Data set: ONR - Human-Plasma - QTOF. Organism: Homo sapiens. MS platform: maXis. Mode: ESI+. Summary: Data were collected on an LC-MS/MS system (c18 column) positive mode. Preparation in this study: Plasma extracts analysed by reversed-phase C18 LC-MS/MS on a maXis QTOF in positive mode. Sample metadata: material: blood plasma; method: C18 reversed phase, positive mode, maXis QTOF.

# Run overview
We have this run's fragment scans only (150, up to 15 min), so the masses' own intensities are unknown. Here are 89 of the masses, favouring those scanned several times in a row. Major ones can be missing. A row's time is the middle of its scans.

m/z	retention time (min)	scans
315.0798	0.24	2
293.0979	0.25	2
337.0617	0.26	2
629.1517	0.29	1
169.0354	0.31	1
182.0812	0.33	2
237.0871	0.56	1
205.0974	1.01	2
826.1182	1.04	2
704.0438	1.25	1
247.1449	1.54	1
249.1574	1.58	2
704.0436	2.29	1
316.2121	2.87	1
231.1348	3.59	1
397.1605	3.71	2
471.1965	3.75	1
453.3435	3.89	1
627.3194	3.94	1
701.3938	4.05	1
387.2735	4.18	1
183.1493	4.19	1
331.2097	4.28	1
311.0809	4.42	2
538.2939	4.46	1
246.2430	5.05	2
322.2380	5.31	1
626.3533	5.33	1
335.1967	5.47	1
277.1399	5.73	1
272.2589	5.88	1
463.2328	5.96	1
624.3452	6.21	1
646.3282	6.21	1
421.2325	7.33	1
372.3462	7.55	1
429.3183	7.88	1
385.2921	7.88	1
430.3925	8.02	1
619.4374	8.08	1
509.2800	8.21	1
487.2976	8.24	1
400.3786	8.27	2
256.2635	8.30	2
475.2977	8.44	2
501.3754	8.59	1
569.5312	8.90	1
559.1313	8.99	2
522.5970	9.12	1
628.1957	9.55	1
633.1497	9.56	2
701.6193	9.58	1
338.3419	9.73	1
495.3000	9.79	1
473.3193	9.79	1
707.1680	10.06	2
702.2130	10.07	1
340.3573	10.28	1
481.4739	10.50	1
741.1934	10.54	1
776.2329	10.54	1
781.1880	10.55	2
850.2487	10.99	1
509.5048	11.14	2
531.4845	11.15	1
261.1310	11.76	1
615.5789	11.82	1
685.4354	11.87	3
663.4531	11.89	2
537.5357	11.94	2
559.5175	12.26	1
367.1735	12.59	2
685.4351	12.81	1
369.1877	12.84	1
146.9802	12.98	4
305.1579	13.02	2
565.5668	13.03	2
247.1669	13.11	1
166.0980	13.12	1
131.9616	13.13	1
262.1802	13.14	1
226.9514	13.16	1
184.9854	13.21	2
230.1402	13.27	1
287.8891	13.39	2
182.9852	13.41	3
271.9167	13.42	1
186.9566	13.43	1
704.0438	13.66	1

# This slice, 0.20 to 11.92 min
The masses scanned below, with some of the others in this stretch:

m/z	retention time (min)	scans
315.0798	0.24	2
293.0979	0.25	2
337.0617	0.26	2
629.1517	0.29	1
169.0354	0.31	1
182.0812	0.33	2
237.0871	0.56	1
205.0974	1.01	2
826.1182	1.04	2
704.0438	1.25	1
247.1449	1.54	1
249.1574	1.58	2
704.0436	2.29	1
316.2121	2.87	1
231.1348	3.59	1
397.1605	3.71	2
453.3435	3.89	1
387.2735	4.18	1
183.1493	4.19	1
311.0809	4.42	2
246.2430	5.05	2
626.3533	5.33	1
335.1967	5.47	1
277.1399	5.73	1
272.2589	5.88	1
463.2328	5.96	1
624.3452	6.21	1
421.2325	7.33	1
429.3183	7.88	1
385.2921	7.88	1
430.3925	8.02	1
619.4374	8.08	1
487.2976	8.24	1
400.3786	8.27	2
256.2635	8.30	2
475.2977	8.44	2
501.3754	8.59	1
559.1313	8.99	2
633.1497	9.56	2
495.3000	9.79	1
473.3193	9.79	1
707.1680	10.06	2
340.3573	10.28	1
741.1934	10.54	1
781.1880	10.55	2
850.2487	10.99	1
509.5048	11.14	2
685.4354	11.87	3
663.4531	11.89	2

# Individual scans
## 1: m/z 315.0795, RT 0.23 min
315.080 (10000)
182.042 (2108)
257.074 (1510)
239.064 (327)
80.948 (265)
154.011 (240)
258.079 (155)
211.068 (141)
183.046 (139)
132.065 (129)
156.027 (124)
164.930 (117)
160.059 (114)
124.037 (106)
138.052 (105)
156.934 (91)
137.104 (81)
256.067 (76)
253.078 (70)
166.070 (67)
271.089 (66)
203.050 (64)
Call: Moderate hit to EDTA, OC(=O)CN(CCN(CC(=O)O)CC(=O)O)CC(=O)O; C10H16N2O8 as [M+Na]+. The formula is firmer than the structure. Compound class: Organic acids and derivatives / Carboxylic acids and derivatives.
Peak formulas, by exact mass: m/z 138.052 C5H9NNaO2+; m/z 154.011 C4H5NNaO4+; m/z 156.027 C4H7NNaO4+; m/z 182.042 C6H9NNaO4+; m/z 239.064 C8H12N2NaO5+ (loss of C2H4O3); m/z 257.074 C8H14N2NaO6+ (loss of C2H2O2); m/z 315.080 precursor

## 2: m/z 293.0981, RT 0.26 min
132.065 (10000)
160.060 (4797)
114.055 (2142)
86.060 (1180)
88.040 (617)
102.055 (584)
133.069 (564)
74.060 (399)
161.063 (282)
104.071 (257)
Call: Comes out with scan 1, and the two masses fit one molecule, C10H16N2O8, as [M+Na]+ there and [M+H]+ here. Neutral formula C10H16N2O8 ([M+H]+); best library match EDTA, SMILES OC(=O)CN(CCN(CC(=O)O)CC(=O)O)CC(=O)O. Belongs to Organic acids and derivatives > Carboxylic acids and derivatives.
Peak formulas, by exact mass: m/z 74.060 C3H8NO+; m/z 86.060 C4H8NO+; m/z 88.040 C3H6NO2+; m/z 102.055 C4H8NO2+; m/z 104.071 C4H10NO2+; m/z 114.055 C5H8NO2+; m/z 132.065 C5H10NO3+; m/z 160.060 C6H10NO4+ from *CCN(CC(=O)O)CC(=O)O

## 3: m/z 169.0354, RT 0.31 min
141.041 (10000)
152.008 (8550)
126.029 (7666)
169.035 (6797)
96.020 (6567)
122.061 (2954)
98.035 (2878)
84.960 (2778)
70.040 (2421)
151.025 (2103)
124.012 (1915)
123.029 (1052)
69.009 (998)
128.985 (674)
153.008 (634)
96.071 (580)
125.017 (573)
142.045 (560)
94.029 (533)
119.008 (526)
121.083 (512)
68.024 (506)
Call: [M+H]+ of C5H4N4O3. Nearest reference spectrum Uric acid, O=c1[nH]c(=O)c2[nH]c(=O)[nH]c2[nH]1; the fit is partial, so an isomer is as likely. Belongs to Imidazopyrimidines.
Peak formulas, by exact mass: m/z 69.009 C2HN2O+; m/z 96.020 C3H2N3O+ (loss of C2H3NO2); m/z 98.035 C3H4N3O+ (loss of C2HNO2); m/z 123.029 C4H3N4O+ (loss of CH2O2); m/z 126.029 C4H4N3O2+ (loss of HNCO); m/z 141.041 C4H5N4O2+ (loss of CO); m/z 151.025 C5H3N4O2+ (loss of H2O); m/z 169.035 precursor

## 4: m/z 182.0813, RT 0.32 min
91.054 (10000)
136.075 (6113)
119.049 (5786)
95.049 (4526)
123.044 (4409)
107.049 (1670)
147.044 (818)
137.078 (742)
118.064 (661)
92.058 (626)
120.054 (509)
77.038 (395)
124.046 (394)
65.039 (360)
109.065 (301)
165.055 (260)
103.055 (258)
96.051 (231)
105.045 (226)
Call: Putatively Tyrosine (C9H11NO3, [M+H]+): NC(Cc1ccc(O)cc1)C(=O)O. Compound class: Organic acids and derivatives > Carboxylic acids and derivatives.
Peak formulas, by exact mass: m/z 65.039 C5H5+; m/z 77.038 C6H5+ phenyl; m/z 91.054 C7H7+ benzyl/tropylium; m/z 95.049 C6H7O+ from *c1ccc(O)cc1; m/z 103.055 C8H7+ (loss of CH5NO3); m/z 107.049 C7H7O+ hydroxybenzyl; m/z 109.065 C7H9O+ from *Cc1ccc(O)cc1; m/z 118.064 C8H8N+ (loss of CH2O2 + H2O); m/z 119.049 C8H7O+ (loss of CH5NO2); m/z 123.044 C7H7O2+ (loss of C2H5NO); m/z 136.075 C8H10NO+ tyrosine immonium; m/z 147.044 C9H7O2+ (loss of H2O + NH3); m/z 165.055 C9H9O3+ (loss of NH3)

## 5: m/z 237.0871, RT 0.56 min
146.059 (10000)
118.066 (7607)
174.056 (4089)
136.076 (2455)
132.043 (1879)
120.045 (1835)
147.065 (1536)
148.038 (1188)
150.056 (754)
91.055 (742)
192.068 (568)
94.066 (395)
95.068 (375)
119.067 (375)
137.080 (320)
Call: [M+H]+ of C11H12N2O4. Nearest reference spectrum Formylkynurenine, NC(CC(=O)c1ccccc1NC=O)C(=O)O; the fit is partial, so an isomer is as likely. Compound class: Organic oxygen compounds / Organooxygen compounds.
Peak formulas, by exact mass: m/z 118.066 C8H8N+; m/z 120.045 C7H6NO+; m/z 136.076 C8H10NO+; m/z 146.059 C9H8NO+ (loss of C2H5NO3); m/z 148.038 C8H6NO2+ (loss of C3H7NO2); m/z 174.056 C10H8NO2+ (loss of CH5NO2)

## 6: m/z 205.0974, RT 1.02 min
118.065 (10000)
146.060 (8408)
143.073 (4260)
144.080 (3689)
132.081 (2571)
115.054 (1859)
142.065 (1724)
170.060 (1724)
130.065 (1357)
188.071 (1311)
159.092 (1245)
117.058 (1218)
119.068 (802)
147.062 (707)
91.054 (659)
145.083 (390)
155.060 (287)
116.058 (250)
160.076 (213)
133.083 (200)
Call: C11H12N2O2, seen as [M+H]+. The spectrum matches Tryptophan, NC(Cc1c[nH]c2ccccc12)C(=O)O (MSI level 2). Class: Indoles and derivatives.
Peak formulas, by exact mass: m/z 91.054 C7H7+; m/z 115.054 C9H7+ (loss of C2H6N2O2); m/z 118.065 C8H8N+ from *c1c[nH]c2ccccc12; m/z 130.065 C9H8N+ indolylmethyl (quinolinium); m/z 132.081 C9H10N+ from *Cc1c[nH]c2ccccc12; m/z 142.065 C10H8N+ (loss of CH5NO2); m/z 143.073 C10H9N+•; m/z 144.080 C10H10N+ (loss of CH3NO2); m/z 146.060 C9H8NO+ (loss of C2H5NO); m/z 159.092 C10H11N2+ tryptophan immonium; m/z 170.060 C11H8NO+ (loss of H2O + NH3); m/z 188.071 C11H10NO2+ (loss of NH3)

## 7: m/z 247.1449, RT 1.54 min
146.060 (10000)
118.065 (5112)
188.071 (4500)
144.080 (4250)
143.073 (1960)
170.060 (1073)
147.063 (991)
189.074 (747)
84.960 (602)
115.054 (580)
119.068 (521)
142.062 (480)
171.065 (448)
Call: Ion formula C14H19N2O2+; adduct and structure open. Estimated probability 1.00. Class: Carboxylic acids and derivatives.
Peak formulas, by exact mass: m/z 115.054 C9H7+; m/z 118.065 C8H8N+; m/z 143.073 C10H9N+•; m/z 144.080 C10H10N+; m/z 146.060 C9H8NO+; m/z 170.060 C11H8NO+; m/z 188.071 C11H10NO2+ (loss of C3H9N)

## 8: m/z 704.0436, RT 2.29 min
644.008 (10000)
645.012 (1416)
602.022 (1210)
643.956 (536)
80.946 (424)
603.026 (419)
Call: Formula C18H20FN7O18P2 ([M+H]+), rings plus double bonds: 13. No structure assigned.
Peak formulas, by exact mass: m/z 644.008 C17H17FN5O17P2+ (loss of CH4N2O)

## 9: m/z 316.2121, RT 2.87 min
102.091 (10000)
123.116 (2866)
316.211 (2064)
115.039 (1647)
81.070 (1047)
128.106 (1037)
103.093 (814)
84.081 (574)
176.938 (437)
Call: C16H30NO5+; most likely C16H29NO5 as [M+H]+. No structure assigned. Estimated probability 0.91. Class: Fatty Acyls.
Peak formulas, by exact mass: m/z 81.070 C6H9+; m/z 84.081 C5H10N+; m/z 102.091 C5H12NO+; m/z 115.039 C5H7O3+; m/z 123.116 C9H15+; m/z 128.106 C7H14NO+; m/z 316.211 precursor
Structure candidates for C16H29NO5 [M+H]+, most likely first: COC(=O)CCC(=O)OCCN1C(C)(C)CC(O)CC1(C)C 0.11; CC1(C)CC(OC(=O)CCCC(=O)O)CC(C)(C)N1CCO (in silico) 0.03; COC(=O)CCC(=O)OC1CC(C)(C)N(CCO)C(C)(C)C1 (in silico) 0.03; something else 0.83

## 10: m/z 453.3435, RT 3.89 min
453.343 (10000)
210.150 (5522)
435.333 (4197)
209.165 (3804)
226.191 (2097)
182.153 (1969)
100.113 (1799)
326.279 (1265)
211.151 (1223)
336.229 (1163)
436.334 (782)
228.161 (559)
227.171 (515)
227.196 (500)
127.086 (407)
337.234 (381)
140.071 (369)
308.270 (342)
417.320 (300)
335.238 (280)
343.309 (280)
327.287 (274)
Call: Ion formula C24H45N4O4+; adduct and structure open. Estimated probability 1.00. Class: Lactams.
Peak formulas, by exact mass: m/z 100.113 C6H14N+; m/z 127.086 C6H11N2O+; m/z 140.071 C7H10NO2+; m/z 182.153 C11H20NO+; m/z 209.165 C12H21N2O+; m/z 210.150 C12H20NO2+; m/z 226.191 C12H24N3O+; m/z 228.161 C15H20N2+•; m/z 308.270 C18H34N3O+; m/z 326.279 C18H36N3O2+; m/z 336.229 C18H30N3O3+; m/z 343.309 C23H39N2+; m/z 417.320 C24H41N4O2+ (loss of 2 H2O); m/z 435.333 C24H43N4O3+ (loss of H2O); m/z 453.343 precursor

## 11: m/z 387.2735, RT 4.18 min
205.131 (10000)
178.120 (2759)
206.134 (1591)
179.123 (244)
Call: Ion formula C20H36N4NaO2+; adduct and structure open. Estimated probability 0.98.
Peak formulas, by exact mass: m/z 178.120 C9H17NNaO+; m/z 205.131 C10H18N2NaO+

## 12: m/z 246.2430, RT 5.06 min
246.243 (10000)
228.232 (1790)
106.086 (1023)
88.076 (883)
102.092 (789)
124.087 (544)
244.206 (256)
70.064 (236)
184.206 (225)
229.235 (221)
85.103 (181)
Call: Ion formula C14H32NO2+; adduct and structure open. Estimated probability 1.00.
Peak formulas, by exact mass: m/z 184.206 C12H26N+ (loss of C2H6O2); m/z 228.232 C14H30NO+ (loss of H2O); m/z 246.243 precursor

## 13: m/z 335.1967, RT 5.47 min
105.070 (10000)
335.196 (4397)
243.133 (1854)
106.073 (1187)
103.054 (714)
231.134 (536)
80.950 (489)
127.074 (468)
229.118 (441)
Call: C19H23N6+; most likely C19H22N6 as [M+H]+. No structure assigned. Estimated probability 0.98.
Peak formulas, by exact mass: m/z 103.054 C8H7+; m/z 105.070 C8H9+; m/z 229.118 C11H13N6+; m/z 231.134 C11H15N6+; m/z 335.196 precursor
Structure candidates for C19H22N6 [M+H]+, most likely first: 2-N,4-N-bis(2-phenylethyl)-1,3,5-triazine-2,4,6-triamine, Nc1nc(NCCc2ccccc2)nc(NCCc2ccccc2)n1 0.05; Cc1ccccc1CNc1nc(N)nc(NCc2ccccc2C)n1 (in silico) 0.05; Cc1ccc(CNc2nc(N)nc(NCc3ccc(C)cc3)n2)cc1 (in silico) 0.03; something else 0.87

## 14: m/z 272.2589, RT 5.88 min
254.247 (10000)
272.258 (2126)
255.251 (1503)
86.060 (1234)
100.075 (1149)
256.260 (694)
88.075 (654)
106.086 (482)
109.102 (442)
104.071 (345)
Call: C16H34NO2+; most likely C16H33NO2 as [M+H]+. No structure assigned. Estimated probability 0.80.
Peak formulas, by exact mass: m/z 86.060 C4H8NO+; m/z 88.075 C4H10NO+; m/z 100.075 C5H10NO+; m/z 106.086 C4H12NO2+; m/z 109.102 C8H13+; m/z 254.247 C16H32NO+ (loss of H2O); m/z 272.258 precursor
Structure candidates for C16H33NO2 [M+H]+, most likely first: CCCCCCCCCCCCN1CCOC(O)C1 (in silico) 0.11; something else 0.89

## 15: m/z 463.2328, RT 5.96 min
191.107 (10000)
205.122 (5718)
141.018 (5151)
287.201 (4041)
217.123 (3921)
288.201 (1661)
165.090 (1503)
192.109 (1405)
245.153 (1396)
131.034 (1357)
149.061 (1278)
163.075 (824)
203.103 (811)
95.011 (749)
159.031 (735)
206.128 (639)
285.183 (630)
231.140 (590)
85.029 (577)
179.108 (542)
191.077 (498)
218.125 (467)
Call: Ion formula C25H35O8+; adduct and structure open. Estimated probability 0.98.
Peak formulas, by exact mass: m/z 85.029 C4H5O2+; m/z 131.034 C5H7O4+; m/z 141.018 C6H5O4+; m/z 163.075 C10H11O2+; m/z 165.090 C10H13O2+; m/z 191.107 C12H15O2+; m/z 205.122 C13H17O2+; m/z 217.123 C14H17O2+; m/z 245.153 C16H21O2+; m/z 287.201 C19H27O2+

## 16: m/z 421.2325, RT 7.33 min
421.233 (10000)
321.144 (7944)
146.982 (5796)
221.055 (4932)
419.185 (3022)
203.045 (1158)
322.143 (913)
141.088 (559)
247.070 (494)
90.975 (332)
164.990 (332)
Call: C18H39NaO7P+; most likely C18H39O7P as [M+Na]+. No structure assigned. Estimated probability 0.98. Class: Organic phosphoric acids and derivatives.
Peak formulas, by exact mass: m/z 141.088 C6H14NaO2+; m/z 146.982 C2H5NaO4P+; m/z 203.045 C6H13NaO4P+; m/z 221.055 C6H15NaO5P+; m/z 247.070 C8H17NaO5P+; m/z 321.144 C12H27NaO6P+; m/z 421.233 precursor
Structure candidates for C18H39O7P [M+Na]+, most likely first: Tri(butoxyethyl)phosphate, CCCCOCCOP(=O)(OCCOCCCC)OCCOCCCC 0.17; something else 0.83

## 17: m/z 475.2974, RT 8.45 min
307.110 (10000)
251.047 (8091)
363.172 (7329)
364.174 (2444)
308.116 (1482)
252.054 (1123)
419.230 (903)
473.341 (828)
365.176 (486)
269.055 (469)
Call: C28H44O4P+; most likely C28H43O4P as [M+H]+. No structure assigned. Estimated probability 0.90. Class: Organic phosphoric acids and derivatives.
Peak formulas, by exact mass: m/z 252.054 C12H13O4P+•; m/z 307.110 C16H20O4P+; m/z 308.116 C16H21O4P+•; m/z 363.172 C20H28O4P+

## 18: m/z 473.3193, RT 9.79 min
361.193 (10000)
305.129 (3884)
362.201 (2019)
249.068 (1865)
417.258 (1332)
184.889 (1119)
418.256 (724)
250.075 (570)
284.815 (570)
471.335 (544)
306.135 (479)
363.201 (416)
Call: C29H46O3P+; most likely C29H45O3P as [M+H]+. No structure assigned. Estimated probability 0.94. Class: Benzene and substituted derivatives.
Peak formulas, by exact mass: m/z 249.068 C13H14O3P+; m/z 305.129 C17H22O3P+; m/z 361.193 C21H30O3P+; m/z 362.201 C21H31O3P+•
Structure candidates for C29H45O3P [M+H]+, most likely first: CC(C)(C)c1ccc(OP(C)(=O)Oc2ccc(C(C)(C)C)cc2C(C)(C)C)c(C(C)(C)C)c1 0.25; bis(2,4-ditert-butylphenyl) methyl phosphite, COP(Oc1ccc(C(C)(C)C)cc1C(C)(C)C)Oc1ccc(C(C)(C)C)cc1C(C)(C)C 0.14; Cc1cc(C(C)(C)C)c(OP(O)Oc2ccc(C(C)(C)C)cc2C(C)(C)C)c(C(C)(C)C)c1 0.11; something else 0.50

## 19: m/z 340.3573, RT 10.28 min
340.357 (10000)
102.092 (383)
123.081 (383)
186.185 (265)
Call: Ion formula C22H46NO+; adduct and structure open. Estimated probability 0.92.
Peak formulas, by exact mass: m/z 102.092 C5H12NO+; m/z 186.185 C11H24NO+; m/z 340.357 precursor
Structure candidates for C22H45NO [M+H]+, most likely first: Docosanamide, CCCCCCCCCCCCCCCCCCCCCC(N)=O 0.12; N-undecylundecanamide, CCCCCCCCCCCNC(=O)CCCCCCCCCC 0.08; something else 0.80

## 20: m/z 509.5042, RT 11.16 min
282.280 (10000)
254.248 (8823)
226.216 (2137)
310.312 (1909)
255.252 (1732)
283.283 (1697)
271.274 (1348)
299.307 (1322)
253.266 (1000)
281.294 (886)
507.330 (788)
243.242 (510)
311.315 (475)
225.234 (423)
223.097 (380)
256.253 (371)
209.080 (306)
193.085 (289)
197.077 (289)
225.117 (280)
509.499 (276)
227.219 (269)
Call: C32H65N2O2+; most likely C32H64N2O2 as [M+H]+. No structure assigned. Estimated probability 0.94. Class: Fatty Acyls.
Peak formulas, by exact mass: m/z 226.216 C14H28NO+; m/z 243.242 C14H31N2O+; m/z 254.248 C16H32NO+; m/z 271.274 C16H35N2O+; m/z 281.294 C18H37N2+; m/z 282.280 C18H36NO+; m/z 299.307 C18H39N2O+; m/z 310.312 C20H40NO+; m/z 509.499 precursor
Structure candidates for C32H64N2O2 [M+H]+, most likely first: N-[2-(tetradecanoylamino)ethyl]hexadecanamide, CCCCCCCCCCCCCCCC(=O)NCCNC(=O)CCCCCCCCCCCCC 0.50; something else 0.50

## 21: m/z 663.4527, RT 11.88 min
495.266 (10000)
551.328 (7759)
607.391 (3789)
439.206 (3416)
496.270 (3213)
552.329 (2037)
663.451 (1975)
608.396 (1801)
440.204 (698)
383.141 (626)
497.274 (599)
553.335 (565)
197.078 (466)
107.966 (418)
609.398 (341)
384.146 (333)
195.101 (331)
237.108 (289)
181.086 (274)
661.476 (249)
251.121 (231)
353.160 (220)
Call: Neutral formula C42H63O4P ([M+H]+); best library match Tris(2,4-di-tert-butylphenyl)phosphate, SMILES CC(C)(C)c1ccc(OP(=O)(Oc2ccc(C(C)(C)C)cc2C(C)(C)C)Oc2ccc(C(C)(C)C)cc2C(C)(C)C)c(C(C)(C)C)c1. Class: Organic phosphoric acids and derivatives.
Peak formulas, by exact mass: m/z 383.141 C22H24O4P+; m/z 495.266 C30H40O4P+; m/z 551.328 C34H48O4P+; m/z 607.391 C38H56O4P+ (loss of C4H8); m/z 663.451 precursor

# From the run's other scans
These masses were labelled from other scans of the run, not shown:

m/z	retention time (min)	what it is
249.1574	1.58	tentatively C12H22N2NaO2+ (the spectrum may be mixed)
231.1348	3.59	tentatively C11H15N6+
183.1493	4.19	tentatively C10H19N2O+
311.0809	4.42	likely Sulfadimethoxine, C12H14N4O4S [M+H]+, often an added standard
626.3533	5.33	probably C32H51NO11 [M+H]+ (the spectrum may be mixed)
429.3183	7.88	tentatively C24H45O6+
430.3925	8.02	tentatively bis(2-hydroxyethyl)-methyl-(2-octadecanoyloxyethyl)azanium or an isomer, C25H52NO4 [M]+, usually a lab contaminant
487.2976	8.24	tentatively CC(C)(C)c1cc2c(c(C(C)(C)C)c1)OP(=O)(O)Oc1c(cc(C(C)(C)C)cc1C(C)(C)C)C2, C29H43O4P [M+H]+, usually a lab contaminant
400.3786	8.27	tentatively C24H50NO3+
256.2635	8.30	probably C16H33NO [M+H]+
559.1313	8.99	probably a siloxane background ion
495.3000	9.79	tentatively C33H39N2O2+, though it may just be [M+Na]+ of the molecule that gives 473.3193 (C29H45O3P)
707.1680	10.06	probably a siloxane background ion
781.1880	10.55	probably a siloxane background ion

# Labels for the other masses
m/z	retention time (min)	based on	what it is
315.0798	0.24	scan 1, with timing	probably [M+Na]+ of the molecule that gives 293.0979 (putatively EDTA), usually a lab contaminant
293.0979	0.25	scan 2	putatively EDTA, C10H16N2O8 [M+H]+, usually a lab contaminant
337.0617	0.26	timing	probably [M+2Na-H]+ of the molecule that gives 293.0979 (putatively EDTA), usually a lab contaminant
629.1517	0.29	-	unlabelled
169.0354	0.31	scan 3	tentatively Uric acid or an isomer, C5H4N4O3 [M+H]+
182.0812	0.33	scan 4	putatively Tyrosine, C9H11NO3 [M+H]+
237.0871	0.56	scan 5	tentatively Formylkynurenine or an isomer, C11H12N2O4 [M+H]+
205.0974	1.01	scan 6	putatively Tryptophan, C11H12N2O2 [M+H]+
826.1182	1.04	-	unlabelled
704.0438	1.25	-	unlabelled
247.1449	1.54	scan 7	C14H19N2O2+
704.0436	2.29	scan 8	probably C18H20FN7O18P2 [M+H]+
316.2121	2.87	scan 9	probably C16H29NO5 [M+H]+
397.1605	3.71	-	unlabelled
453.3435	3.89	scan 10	C24H45N4O4+
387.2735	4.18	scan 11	C20H36N4NaO2+
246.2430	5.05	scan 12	C14H32NO2+
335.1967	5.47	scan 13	probably C19H22N6 [M+H]+
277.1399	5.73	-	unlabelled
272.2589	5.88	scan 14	probably C16H33NO2 [M+H]+
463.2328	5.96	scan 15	C25H35O8+
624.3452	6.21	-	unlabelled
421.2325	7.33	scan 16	probably C18H39O7P [M+Na]+
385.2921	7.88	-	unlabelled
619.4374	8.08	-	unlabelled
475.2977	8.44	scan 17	probably C28H43O4P [M+H]+
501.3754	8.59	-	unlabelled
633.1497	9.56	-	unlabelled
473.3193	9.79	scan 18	probably C29H45O3P [M+H]+
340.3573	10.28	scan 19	C22H46NO+
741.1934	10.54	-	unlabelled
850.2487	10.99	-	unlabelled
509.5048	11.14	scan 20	probably C32H64N2O2 [M+H]+
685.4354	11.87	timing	probably [M+Na]+ of the molecule that gives 663.4531 (putatively Tris(2,4-di-tert-butylphenyl)phosphate), usually a lab contaminant
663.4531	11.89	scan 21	putatively Tris(2,4-di-tert-butylphenyl)phosphate, C42H63O4P [M+H]+, usually a lab contaminant

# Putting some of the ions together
- At 0.25 min, 3 masses probably come from one molecule, putatively EDTA (C10H16N2O8), usually a lab contaminant: 293.0979 [M+H]+, 315.0798 [M+Na]+ and 337.0617 [M+2Na-H]+.
- At 11.89 min, 2 masses probably come from one molecule, putatively Tris(2,4-di-tert-butylphenyl)phosphate (C42H63O4P), usually a lab contaminant: 663.4531 [M+H]+ and 685.4354 [M+Na]+.